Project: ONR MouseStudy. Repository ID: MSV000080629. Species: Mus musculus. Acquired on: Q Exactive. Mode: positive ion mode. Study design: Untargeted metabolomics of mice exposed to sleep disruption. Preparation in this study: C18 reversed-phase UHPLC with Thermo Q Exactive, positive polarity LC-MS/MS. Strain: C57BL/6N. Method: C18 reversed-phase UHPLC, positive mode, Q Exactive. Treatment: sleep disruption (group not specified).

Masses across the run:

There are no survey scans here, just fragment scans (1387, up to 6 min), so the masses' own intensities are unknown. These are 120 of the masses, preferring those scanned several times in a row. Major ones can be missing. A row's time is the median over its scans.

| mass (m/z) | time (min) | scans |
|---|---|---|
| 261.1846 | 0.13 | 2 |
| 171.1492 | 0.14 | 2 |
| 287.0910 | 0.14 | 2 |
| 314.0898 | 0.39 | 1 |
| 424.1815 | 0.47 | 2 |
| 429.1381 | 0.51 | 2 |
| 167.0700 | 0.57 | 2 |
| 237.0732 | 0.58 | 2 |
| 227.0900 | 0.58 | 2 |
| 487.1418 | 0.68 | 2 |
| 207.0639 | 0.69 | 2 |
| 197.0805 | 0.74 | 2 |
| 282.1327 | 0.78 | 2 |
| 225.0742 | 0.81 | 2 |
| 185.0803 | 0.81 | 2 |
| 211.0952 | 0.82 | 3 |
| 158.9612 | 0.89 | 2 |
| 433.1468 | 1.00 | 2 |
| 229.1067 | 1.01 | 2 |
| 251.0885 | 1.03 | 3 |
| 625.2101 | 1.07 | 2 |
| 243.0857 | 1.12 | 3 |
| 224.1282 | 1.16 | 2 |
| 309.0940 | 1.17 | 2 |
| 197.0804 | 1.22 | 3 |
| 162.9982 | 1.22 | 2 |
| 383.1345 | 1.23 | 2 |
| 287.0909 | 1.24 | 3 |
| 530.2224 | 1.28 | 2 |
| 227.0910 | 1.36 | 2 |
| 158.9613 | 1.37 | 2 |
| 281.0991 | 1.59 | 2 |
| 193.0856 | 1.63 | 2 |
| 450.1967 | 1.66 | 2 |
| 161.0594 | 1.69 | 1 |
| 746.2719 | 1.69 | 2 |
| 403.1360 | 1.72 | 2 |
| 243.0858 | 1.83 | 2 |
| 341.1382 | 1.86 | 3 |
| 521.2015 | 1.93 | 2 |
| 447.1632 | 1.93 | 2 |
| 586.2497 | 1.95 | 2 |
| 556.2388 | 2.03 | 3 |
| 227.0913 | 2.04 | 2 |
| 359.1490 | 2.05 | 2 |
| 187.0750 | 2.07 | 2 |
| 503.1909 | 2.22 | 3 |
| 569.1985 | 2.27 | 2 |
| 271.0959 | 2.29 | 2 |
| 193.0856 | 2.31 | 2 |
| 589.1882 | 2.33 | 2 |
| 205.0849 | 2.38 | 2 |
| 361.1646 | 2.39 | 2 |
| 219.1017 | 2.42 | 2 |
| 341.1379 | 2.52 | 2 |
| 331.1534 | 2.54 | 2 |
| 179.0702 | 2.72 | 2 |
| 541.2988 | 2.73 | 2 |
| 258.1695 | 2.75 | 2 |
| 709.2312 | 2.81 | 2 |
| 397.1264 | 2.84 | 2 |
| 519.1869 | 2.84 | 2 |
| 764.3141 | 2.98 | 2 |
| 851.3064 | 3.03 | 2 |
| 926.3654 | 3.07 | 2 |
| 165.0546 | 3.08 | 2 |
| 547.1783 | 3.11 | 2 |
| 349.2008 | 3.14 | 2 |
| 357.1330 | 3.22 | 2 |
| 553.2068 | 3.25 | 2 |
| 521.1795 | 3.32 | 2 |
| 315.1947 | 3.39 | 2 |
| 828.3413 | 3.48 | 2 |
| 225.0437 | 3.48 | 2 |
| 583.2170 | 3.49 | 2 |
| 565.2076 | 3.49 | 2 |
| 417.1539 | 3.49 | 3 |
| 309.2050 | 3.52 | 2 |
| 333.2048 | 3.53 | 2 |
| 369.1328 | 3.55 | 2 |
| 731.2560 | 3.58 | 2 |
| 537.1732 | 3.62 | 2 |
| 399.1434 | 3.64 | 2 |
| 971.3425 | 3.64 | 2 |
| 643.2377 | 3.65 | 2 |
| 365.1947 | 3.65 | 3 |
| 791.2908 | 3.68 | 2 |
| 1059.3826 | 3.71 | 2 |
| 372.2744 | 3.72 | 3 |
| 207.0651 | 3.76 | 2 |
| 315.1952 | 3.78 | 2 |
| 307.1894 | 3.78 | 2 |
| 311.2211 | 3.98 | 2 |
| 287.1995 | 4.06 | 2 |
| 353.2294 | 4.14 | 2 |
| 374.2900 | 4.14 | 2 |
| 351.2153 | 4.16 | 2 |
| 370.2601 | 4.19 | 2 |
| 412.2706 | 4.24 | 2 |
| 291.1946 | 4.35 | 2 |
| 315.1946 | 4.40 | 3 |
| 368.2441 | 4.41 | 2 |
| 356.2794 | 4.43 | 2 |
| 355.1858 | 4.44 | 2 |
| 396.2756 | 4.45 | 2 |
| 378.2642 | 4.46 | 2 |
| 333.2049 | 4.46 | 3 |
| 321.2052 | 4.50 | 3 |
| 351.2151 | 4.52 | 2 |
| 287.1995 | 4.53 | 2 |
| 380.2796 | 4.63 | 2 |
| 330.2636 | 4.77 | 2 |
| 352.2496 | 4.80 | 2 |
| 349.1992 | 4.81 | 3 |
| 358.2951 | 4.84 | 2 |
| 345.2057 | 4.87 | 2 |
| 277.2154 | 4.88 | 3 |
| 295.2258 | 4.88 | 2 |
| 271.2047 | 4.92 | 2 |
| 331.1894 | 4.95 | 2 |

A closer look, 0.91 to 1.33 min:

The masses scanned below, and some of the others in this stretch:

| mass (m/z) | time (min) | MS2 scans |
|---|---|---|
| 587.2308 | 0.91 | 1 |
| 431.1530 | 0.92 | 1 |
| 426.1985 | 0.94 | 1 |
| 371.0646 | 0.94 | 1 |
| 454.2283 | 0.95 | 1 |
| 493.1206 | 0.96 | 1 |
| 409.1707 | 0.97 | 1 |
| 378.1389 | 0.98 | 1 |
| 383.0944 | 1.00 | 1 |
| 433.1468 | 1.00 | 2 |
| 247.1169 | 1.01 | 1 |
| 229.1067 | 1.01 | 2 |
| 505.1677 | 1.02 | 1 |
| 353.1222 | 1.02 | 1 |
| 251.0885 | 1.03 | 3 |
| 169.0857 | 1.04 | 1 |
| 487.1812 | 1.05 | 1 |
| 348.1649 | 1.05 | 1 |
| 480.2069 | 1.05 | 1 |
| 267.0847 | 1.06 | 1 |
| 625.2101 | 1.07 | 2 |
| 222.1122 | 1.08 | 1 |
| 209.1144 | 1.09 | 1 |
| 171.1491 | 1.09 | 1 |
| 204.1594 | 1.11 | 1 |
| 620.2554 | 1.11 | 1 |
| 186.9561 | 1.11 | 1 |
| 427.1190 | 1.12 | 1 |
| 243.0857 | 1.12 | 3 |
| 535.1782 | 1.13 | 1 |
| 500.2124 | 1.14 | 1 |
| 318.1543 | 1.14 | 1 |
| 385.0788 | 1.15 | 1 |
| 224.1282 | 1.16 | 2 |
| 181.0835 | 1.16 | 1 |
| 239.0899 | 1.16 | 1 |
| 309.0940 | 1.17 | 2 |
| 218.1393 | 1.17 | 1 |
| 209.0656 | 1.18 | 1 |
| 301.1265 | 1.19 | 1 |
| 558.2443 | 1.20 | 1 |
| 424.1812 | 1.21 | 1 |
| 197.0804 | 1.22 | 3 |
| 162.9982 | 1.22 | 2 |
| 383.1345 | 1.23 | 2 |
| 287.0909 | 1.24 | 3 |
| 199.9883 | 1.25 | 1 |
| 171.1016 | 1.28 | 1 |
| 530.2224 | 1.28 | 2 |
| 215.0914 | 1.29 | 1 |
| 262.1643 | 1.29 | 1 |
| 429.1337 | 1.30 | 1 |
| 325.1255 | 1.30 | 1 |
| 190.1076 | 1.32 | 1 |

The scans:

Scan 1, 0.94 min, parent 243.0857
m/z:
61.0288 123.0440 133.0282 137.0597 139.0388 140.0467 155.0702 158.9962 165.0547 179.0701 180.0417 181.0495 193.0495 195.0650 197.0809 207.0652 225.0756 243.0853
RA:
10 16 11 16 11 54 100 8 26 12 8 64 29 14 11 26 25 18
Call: Ion C11H15O6+, likely [M+H]+ of C11H14O6; structure open. Likely class: Organooxygen compounds.
Candidates for C11H14O6 [M+H]+, with the chance of each:
2,3-dihydroxy-1-(4-hydroxy-3,5-dimethoxyphenyl)propan-1-one, COc1cc(C(=O)C(O)CO)cc(OC)c1O: 0.48
methyl 2-hydroxy-2-(4-hydroxy-3,5-dimethoxyphenyl)acetate, COC(=O)C(O)c1cc(OC)c(O)c(OC)c1: 0.04
not listed: 0.48
Assigned peaks:
243.0853 precursor
225.0756 C11H13O5+ (loss of H2O)
207.0652 C11H11O4+ (loss of 2 H2O)
197.0809 C10H13O4+ (loss of CH2O2)
195.0650 C10H11O4+ (loss of CH4O2)
193.0495 C10H9O4+
181.0495 C9H9O4+ (loss of C2H6O2)
179.0701 C10H11O3+ (loss of CH2O2 + H2O)
165.0547 C9H9O3+ (loss of C2H6O3)
155.0702 C8H11O3+ (loss of C3H4O3)
140.0467 C7H8O3+•
139.0388 C7H7O3+
133.0282 C8H5O2+
123.0440 C7H7O2+
61.0288 C2H5O2+

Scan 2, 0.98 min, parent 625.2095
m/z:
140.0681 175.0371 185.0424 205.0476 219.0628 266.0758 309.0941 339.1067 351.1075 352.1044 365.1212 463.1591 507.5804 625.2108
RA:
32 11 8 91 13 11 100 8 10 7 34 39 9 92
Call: Ion C27H38NaO15+, likely [M+Na]+ of C27H38O15; structure open.
Candidates for C27H38O15 [M+Na]+, with the chance of each:
COc1cc(C(O)C(CO)Oc2c(OC)cc(C(O)C(O)CO)cc2OC)ccc1OC1OC(CO)C(O)C(O)C1O (in silico): 0.20
not listed: 0.80
Assigned peaks:
625.2108 precursor
351.1075 C17H19O8+
309.0941 C13H18NaO7+
266.0758 C11H15NaO6+•
219.0628 C10H12NaO4+
205.0476 C9H10NaO4+
185.0424 C6H10NaO5+
175.0371 C8H8NaO3+

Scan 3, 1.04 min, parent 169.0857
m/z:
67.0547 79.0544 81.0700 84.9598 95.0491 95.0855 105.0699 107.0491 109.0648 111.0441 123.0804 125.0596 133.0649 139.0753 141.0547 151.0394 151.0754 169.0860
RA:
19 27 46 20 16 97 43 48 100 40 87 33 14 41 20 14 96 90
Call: Composition C9H13O3+; not identified further.
Assigned peaks:
169.0860 precursor
151.0754 C9H11O2+ (loss of H2O)
141.0547 C7H9O3+ (loss of C2H4)
139.0753 C8H11O2+ (loss of CH2O)
133.0649 C9H9O+ (loss of 2 H2O)
125.0596 C7H9O2+ (loss of C2H4O)
123.0804 C8H11O+ (loss of CH2O2)
111.0441 C6H7O2+ (loss of C3H6O)
109.0648 C7H9O+ (loss of C2H4O2)
107.0491 C7H7O+ (loss of C2H6O2)
105.0699 C8H9+ (loss of CH2O2 + H2O)
95.0855 C7H11+ (loss of C2H2O3)
95.0491 C6H7O+ (loss of C3H6O2)
81.0700 C6H9+ (loss of C3H4O3)
79.0544 C6H7+ (loss of C3H6O3)
67.0547 C5H7+

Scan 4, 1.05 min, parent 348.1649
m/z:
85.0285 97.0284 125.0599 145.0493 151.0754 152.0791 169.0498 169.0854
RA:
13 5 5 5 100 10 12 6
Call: Likely COc1cc(CCO)ccc1OC1OC(CO)C(O)C(O)C1O or a close isomer (C15H22O8, [M+NH4]+). Likely class: Organooxygen compounds.
Candidates for C15H22O8 [M+NH4]+, with the chance of each:
COc1cc(CCO)ccc1OC1OC(CO)C(O)C(O)C1O: 0.12
COc1cc(CCOC2OC(CO)C(O)C(O)C2O)ccc1O: 0.08
COc1ccc(CCO)cc1OC1OC(CO)C(O)C(O)C1O (in silico): 0.03
not listed: 0.77
Assigned peaks:
169.0854 C9H13O3+
169.0498 C8H9O4+
151.0754 C9H11O2+
145.0493 C6H9O4+
125.0599 C7H9O2+
97.0284 C5H5O2+
85.0285 C4H5O2+

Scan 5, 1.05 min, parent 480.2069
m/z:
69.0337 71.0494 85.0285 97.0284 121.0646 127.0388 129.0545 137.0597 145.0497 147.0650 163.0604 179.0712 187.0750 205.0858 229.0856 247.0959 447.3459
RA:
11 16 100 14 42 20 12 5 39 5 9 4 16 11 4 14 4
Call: Ion C20H34NO12+, likely [M+NH4]+ of C20H30O12; structure open.
Assigned peaks:
247.0959 C14H15O4+
229.0856 C14H13O3+
205.0858 C12H13O3+
187.0750 C12H11O2+
179.0712 C10H11O3+
163.0604 C6H11O5+
147.0650 C6H11O4+
145.0497 C6H9O4+
129.0545 C6H9O3+
127.0388 C6H7O3+
121.0646 C8H9O+
97.0284 C5H5O2+
85.0285 C4H5O2+
71.0494 C4H7O+
69.0337 C4H5O+

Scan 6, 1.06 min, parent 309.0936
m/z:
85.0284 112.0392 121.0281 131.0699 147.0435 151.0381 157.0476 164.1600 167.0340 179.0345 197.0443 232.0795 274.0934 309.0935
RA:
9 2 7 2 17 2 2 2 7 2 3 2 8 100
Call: Best ion formula, uncertain: C13H18NaO7+.
Assigned peaks:
309.0935 precursor
197.0443 C9H9O5+
179.0345 C9H7O4+
167.0340 C8H7O4+
157.0476 C5H10NaO4+
151.0381 C8H7O3+
147.0435 C9H7O2+
131.0699 C6H11O3+
121.0281 C7H5O2+
85.0284 C4H5O2+

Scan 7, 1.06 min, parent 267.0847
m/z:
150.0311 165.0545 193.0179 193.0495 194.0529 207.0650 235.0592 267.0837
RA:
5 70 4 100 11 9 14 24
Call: Ion C13H15O6+, likely [M+H]+ of C13H14O6; structure open.
Candidates for C13H14O6 [M+H]+, with the chance of each:
COC(=O)CC1OC(=O)c2c(OC)cc(OC)cc21: 0.08
COC(=O)CC1OC(=O)c2c1ccc(OC)c2OC (in silico): 0.06
not listed: 0.86
Assigned peaks:
267.0837 precursor
235.0592 C12H11O5+ (loss of CH4O)
207.0650 C11H11O4+ (loss of C2H4O2)
193.0495 C10H9O4+ (loss of C3H6O2)
165.0545 C9H9O3+

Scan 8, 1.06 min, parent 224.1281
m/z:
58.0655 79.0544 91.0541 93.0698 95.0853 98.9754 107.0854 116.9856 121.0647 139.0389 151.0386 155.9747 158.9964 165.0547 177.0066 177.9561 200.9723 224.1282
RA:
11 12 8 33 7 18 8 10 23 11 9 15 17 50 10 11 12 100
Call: Best ion formula, uncertain: C12H18NO3+.
Assigned peaks:
224.1282 precursor
165.0547 C9H9O3+ (loss of C3H9N)
151.0386 C8H7O3+ (loss of C4H11N)
139.0389 C7H7O3+ (loss of C5H11N)
121.0647 C8H9O+
107.0854 C8H11+
95.0853 C7H11+
93.0698 C7H9+
91.0541 C7H7+
79.0544 C6H7+
58.0655 C3H8N+

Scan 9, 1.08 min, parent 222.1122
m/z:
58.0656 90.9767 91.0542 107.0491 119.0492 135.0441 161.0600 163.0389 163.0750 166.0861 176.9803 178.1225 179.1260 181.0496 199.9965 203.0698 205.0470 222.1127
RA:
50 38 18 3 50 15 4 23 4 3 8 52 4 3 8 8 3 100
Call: Composition C12H16NO3+; not identified further.
Candidates for C12H16NO3 [M]+, with the chance of each:
C[N+](C)(C)CC(=O)c1ccc(C(=O)O)cc1 (in silico): 0.09
C[N+](C)(C)C(C(=O)O)C(=O)c1ccccc1 (in silico): 0.07
not listed: 0.84
Assigned peaks:
222.1127 precursor
178.1225 C11H16NO+ (loss of CO2)
166.0861 C9H12NO2+ (loss of C3H4O)
163.0750 C10H11O2+ (loss of C2H5NO)
163.0389 C9H7O3+ (loss of C3H9N)
161.0600 C10H9O2+ (loss of C2H7NO)
135.0441 C8H7O2+ (loss of C4H9NO)
119.0492 C8H7O+
107.0491 C7H7O+
91.0542 C7H7+
58.0656 C3H8N+

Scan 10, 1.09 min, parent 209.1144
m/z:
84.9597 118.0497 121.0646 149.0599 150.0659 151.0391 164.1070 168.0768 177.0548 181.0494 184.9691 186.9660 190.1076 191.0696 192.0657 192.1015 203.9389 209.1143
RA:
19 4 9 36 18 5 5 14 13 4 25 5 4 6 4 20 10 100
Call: Best ion formula, uncertain: C10H18NaO3+. Another ion of the same compound would help confirm this.

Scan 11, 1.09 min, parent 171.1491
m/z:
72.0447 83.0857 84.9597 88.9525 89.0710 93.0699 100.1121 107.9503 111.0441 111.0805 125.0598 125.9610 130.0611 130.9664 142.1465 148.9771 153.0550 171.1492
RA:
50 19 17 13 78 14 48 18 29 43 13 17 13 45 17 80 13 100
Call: Ion C9H19N2O+, likely [M+H]+ of C9H18N2O; structure open.
Assigned peaks:
171.1492 precursor
111.0805 C7H11O+ (loss of C2H8N2)
100.1121 C6H14N+ (loss of C3H5NO)
93.0699 C7H9+
89.0710 C3H9N2O+ (loss of C6H10)
83.0857 C6H11+ (loss of C3H8N2O)
72.0447 C3H6NO+ (loss of C6H13N)

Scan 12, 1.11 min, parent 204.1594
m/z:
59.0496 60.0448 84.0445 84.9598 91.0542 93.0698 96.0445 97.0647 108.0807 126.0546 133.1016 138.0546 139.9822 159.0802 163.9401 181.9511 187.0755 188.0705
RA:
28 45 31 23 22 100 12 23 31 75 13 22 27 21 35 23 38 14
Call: Best ion formula, uncertain: C10H22NO3+.
Assigned peaks:
133.1016 C10H13+
97.0647 C6H9O+
93.0698 C7H9+
91.0542 C7H7+
59.0496 C3H7O+

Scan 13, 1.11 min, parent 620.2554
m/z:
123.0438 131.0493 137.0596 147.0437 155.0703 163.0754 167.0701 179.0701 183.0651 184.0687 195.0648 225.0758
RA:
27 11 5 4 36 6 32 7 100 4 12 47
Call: Comes out with scan 2, and the two masses fit one molecule, C27H38O15, as [M+Na]+ there and [M+NH4]+ here. The ion is then C27H42NO15+.
Candidates for C27H38O15 [M+NH4]+, with the chance of each:
COc1cc(C(O)C(CO)Oc2c(OC)cc(C(O)C(O)CO)cc2OC)ccc1OC1OC(CO)C(O)C(O)C1O (in silico): 0.09
COc1cc(C(OC2OC(CO)C(O)C(O)C2O)C(CO)Oc2c(OC)cc(C(O)C(O)CO)cc2OC)ccc1O (in silico): 0.05
not listed: 0.86
Assigned peaks:
225.0758 C11H13O5+
195.0648 C10H11O4+
183.0651 C9H11O4+
179.0701 C10H11O3+
167.0701 C9H11O3+
163.0754 C10H11O2+
155.0703 C8H11O3+
147.0437 C9H7O2+
131.0493 C9H7O+
123.0438 C7H7O2+

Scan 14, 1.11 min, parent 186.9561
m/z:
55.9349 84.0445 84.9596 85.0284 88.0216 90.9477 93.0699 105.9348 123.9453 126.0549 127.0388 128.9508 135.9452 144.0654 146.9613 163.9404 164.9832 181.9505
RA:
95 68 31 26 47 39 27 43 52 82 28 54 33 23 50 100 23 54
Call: Likely inorganic or metal-containing ion.

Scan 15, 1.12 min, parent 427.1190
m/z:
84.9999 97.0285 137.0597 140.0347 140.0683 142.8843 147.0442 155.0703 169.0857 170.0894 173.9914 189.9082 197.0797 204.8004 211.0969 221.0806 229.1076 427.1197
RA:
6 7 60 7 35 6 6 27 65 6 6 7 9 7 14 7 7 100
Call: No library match. Formula: undetermined. Small ions: 155.0703 C8H11O3+, 140.0347 C6H6NO3+, 97.0285 C5H5O2+.

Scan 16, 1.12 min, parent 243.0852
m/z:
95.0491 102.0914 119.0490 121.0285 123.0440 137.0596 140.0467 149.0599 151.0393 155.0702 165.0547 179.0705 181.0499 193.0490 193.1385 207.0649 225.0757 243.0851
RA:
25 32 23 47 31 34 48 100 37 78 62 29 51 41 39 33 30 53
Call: Ion C11H15O6+, likely [M+H]+ of C11H14O6; structure open.
Candidates for C11H14O6 [M+H]+, with the chance of each:
2,3-dihydroxy-1-(4-hydroxy-3,5-dimethoxyphenyl)propan-1-one, COc1cc(C(=O)C(O)CO)cc(OC)c1O: 0.44
methyl 2-hydroxy-2-(4-hydroxy-3,5-dimethoxyphenyl)acetate, COC(=O)C(O)c1cc(OC)c(O)c(OC)c1: 0.07
COC(=O)C(O)Cc1cc(O)c(O)c(OC)c1: 0.05
not listed: 0.44
Assigned peaks:
243.0851 precursor
225.0757 C11H13O5+ (loss of H2O)
207.0649 C11H11O4+ (loss of 2 H2O)
193.0490 C10H9O4+
181.0499 C9H9O4+ (loss of C2H6O2)
179.0705 C10H11O3+ (loss of CH2O2 + H2O)
165.0547 C9H9O3+ (loss of C2H6O3)
155.0702 C8H11O3+ (loss of C3H4O3)
151.0393 C8H7O3+ (loss of C3H8O3)
149.0599 C9H9O2+ (loss of C2H6O4)
140.0467 C7H8O3+•
123.0440 C7H7O2+
121.0285 C7H5O2+
119.0490 C8H7O+
95.0491 C6H7O+

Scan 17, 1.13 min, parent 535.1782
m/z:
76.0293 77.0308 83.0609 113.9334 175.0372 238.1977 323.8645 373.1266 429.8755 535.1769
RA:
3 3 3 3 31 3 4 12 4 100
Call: Best ion formula, uncertain: C24H32NaO12+.
Assigned peaks:
535.1769 precursor
373.1266 C18H22NaO7+
175.0372 C8H8NaO3+

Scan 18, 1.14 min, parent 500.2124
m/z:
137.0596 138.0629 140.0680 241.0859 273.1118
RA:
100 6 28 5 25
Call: Ion C23H34NO11+, likely [M+NH4]+ of C23H30O11; structure open.
Candidates for C23H30O11 [M+NH4]+, with the chance of each:
Hovetrichoside A, COc1cc(C(CO)C(OC2OC(CO)C(O)C(O)C2O)c2ccc(O)c(OC)c2)ccc1O: 0.12
COc1cc(C(CO)C(O)c2ccc(OC3OC(CO)C(O)C(O)C3O)c(OC)c2)ccc1O: 0.11
not listed: 0.77
Assigned peaks:
273.1118 C16H17O4+
241.0859 C15H13O3+

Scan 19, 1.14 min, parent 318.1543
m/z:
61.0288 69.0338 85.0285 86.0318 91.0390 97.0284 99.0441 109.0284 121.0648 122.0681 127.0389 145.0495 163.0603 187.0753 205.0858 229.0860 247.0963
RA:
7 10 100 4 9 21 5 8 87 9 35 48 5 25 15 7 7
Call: C14H20O7, seen as [M+NH4]+. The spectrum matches Salidroside, OCC1OC(OCCc2ccc(O)cc2)C(O)C(O)C1O (MSI level 2). The spectrum does not separate it from 2-[4-(2-hydroxyethyl)phenoxy]-6-(hydroxymethyl)oxane-3,4,5-triol (OCCc1ccc(OC2OC(CO)C(O)C(O)C2O)cc1). Class: Organic oxygen compounds > Organooxygen compounds.
Assigned peaks:
247.0963 C14H15O4+
229.0860 C14H13O3+
205.0858 C12H13O3+
187.0753 C12H11O2+
163.0603 C6H11O5+
145.0495 C6H9O4+
127.0389 C6H7O3+
121.0648 C8H9O+
109.0284 C6H5O2+
99.0441 C5H7O2+
97.0284 C5H5O2+
91.0390 C3H7O3+
85.0285 C4H5O2+
69.0338 C4H5O+
61.0288 C2H5O2+

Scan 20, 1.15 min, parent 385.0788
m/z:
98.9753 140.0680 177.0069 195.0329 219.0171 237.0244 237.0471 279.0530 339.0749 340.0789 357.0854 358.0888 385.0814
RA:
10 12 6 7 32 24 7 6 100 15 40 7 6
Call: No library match. Formula: undetermined. Precursor loses CO to 357.0854, CH2O2 to 339.0749.

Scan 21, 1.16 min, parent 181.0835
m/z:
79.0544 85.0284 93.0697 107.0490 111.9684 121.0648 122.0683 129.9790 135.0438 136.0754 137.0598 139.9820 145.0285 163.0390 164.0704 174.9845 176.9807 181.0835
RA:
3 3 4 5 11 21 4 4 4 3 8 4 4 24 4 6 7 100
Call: Best ion formula, uncertain: C8H14NaO3+. This scan alone may not settle the call.

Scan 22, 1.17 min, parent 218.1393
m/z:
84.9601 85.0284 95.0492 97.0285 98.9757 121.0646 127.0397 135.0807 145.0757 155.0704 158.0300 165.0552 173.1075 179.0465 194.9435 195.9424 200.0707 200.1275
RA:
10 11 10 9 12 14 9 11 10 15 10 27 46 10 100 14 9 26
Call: Composition C10H20NO4+; not identified further. This scan alone may not settle the call.

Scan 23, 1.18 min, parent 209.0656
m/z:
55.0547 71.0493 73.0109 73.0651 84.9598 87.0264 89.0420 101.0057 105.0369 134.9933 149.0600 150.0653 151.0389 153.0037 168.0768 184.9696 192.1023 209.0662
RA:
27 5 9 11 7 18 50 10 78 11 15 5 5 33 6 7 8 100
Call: The ion at 105.0369 would be the monomer if this is a proton-bound dimer. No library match. Candidate ion formulas, none certain: C8H17O2S2+ 0.40. Precursor loses C4H8 to 153.0037. Small ions: 73.0651 C4H9O+, 71.0493 C4H7O+, 55.0547 C4H7+.

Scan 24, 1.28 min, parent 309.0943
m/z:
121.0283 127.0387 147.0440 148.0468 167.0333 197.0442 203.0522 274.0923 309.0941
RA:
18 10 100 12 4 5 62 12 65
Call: Ion C13H18NaO7+, likely [M+Na]+ of C13H18O7; structure open.
Assigned peaks:
309.0941 precursor
203.0522 C6H12NaO6+
197.0442 C9H9O5+
167.0333 C8H7O4+
147.0440 C9H7O2+
127.0387 C6H7O3+
121.0283 C7H5O2+

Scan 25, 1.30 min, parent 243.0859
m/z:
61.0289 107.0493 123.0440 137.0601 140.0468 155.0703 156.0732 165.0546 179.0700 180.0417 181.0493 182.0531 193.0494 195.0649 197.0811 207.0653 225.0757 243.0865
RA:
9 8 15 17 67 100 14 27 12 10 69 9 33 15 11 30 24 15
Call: Ion C11H15O6+, likely [M+H]+ of C11H14O6; structure open. Likely class: Organooxygen compounds.
Candidates for C11H14O6 [M+H]+, with the chance of each:
2,3-dihydroxy-1-(4-hydroxy-3,5-dimethoxyphenyl)propan-1-one, COc1cc(C(=O)C(O)CO)cc(OC)c1O: 0.48
methyl 2-hydroxy-2-(4-hydroxy-3,5-dimethoxyphenyl)acetate, COC(=O)C(O)c1cc(OC)c(O)c(OC)c1: 0.04
not listed: 0.48
Assigned peaks:
243.0865 precursor
225.0757 C11H13O5+ (loss of H2O)
207.0653 C11H11O4+ (loss of 2 H2O)
197.0811 C10H13O4+ (loss of CH2O2)
195.0649 C10H11O4+ (loss of CH4O2)
193.0494 C10H9O4+
181.0493 C9H9O4+ (loss of C2H6O2)
180.0417 C9H8O4+•
179.0700 C10H11O3+ (loss of CH2O2 + H2O)
165.0546 C9H9O3+ (loss of C2H6O3)
155.0703 C8H11O3+ (loss of C3H4O3)
140.0468 C7H8O3+•
123.0440 C7H7O2+
107.0493 C7H7O+
61.0289 C2H5O2+

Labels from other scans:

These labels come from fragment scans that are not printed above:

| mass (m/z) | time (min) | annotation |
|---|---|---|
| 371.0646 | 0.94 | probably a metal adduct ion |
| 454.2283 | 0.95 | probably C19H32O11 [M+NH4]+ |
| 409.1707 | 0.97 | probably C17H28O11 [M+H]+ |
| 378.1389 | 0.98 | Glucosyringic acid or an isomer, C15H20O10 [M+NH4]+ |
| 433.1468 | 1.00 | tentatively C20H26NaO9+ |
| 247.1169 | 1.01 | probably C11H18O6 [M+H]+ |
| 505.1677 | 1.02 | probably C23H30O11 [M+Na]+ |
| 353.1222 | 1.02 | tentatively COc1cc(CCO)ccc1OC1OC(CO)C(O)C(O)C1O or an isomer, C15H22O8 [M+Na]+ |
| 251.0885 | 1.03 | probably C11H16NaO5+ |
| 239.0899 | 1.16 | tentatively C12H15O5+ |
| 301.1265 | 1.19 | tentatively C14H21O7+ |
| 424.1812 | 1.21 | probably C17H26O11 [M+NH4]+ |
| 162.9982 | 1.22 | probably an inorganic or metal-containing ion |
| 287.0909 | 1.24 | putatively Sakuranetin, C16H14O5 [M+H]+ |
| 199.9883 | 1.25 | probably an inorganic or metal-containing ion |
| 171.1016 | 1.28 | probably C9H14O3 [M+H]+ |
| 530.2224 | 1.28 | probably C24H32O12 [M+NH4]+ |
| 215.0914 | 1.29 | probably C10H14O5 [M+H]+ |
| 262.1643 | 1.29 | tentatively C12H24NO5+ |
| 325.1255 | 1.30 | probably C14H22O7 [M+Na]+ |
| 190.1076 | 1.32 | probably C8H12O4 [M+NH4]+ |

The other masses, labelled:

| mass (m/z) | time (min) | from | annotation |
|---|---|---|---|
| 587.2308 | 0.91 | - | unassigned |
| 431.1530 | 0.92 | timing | probably [M+Na]+ of the molecule that gives 409.1707 (C17H28O11) |
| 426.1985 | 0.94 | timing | probably [M+NH4]+ of the molecule that gives 409.1707 (C17H28O11) |
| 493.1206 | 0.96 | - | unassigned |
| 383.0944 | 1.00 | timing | probably [M+Na]+ of the molecule that gives 378.1389 (Glucosyringic acid or an isomer) |
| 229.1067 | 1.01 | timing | probably [M+H-H2O]+ of the molecule that gives 247.1169 (C11H18O6) |
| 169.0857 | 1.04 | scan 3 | C9H13O3+ |
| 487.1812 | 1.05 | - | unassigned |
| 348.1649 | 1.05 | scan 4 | likely COc1cc(CCO)ccc1OC1OC(CO)C(O)C(O)C1O or an isomer, C15H22O8 [M+NH4]+ |
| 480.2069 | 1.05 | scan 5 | probably C20H30O12 [M+NH4]+ |
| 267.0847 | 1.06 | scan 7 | probably C13H14O6 [M+H]+ |
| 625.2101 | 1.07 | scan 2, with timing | probably [M+Na]+ of the molecule that gives 620.2554 (C27H38O15) |
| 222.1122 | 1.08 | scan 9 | C12H16NO3+ |
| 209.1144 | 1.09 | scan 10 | tentatively C10H18NaO3+ |
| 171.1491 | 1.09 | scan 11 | probably C9H18N2O [M+H]+ |
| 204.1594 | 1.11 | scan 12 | tentatively C10H22NO3+ |
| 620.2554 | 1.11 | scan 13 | probably C27H38O15 [M+NH4]+ |
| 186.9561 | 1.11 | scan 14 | probably an inorganic or metal-containing ion |
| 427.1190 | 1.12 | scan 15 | unassigned |
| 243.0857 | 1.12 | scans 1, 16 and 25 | probably C11H14O6 [M+H]+ |
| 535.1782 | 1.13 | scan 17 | tentatively C24H32NaO12+ |
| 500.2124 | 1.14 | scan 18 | probably C23H30O11 [M+NH4]+ |
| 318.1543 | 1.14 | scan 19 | putatively Salidroside or an isomer, C14H20O7 [M+NH4]+ |
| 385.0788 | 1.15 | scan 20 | unassigned |
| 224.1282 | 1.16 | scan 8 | tentatively C12H18NO3+ |
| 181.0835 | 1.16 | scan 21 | tentatively C8H14NaO3+ |
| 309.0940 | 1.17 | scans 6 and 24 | probably C13H18O7 [M+Na]+ |
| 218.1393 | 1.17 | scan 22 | probably C10H20NO4+ |
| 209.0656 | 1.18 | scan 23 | unassigned |
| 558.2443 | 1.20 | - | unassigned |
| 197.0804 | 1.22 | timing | probably [M+H-H2O]+ of the molecule that gives 215.0914 (C10H14O5) |
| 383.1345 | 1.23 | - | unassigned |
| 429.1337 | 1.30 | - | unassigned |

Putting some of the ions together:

- At 0.97 min, 3 masses probably come from one molecule, C17H28O11: 409.1707 [M+H]+, 431.1530 [M+Na]+ and 426.1985 [M+NH4]+.
- At 0.98 min, 2 masses probably come from one molecule, Glucosyringic acid or an isomer (C15H20O10): 378.1389 [M+NH4]+ and 383.0944 [M+Na]+.
- At 1.01 min, 2 masses probably come from one molecule, C11H18O6: 247.1169 [M+H]+ and 229.1067 [M+H-H2O]+.
- At 1.11 min, 2 masses probably come from one molecule, C27H38O15: 620.2554 [M+NH4]+ and 625.2101 [M+Na]+.
- At 1.29 min, 2 masses probably come from one molecule, C10H14O5: 215.0914 [M+H]+ and 197.0804 [M+H-H2O]+.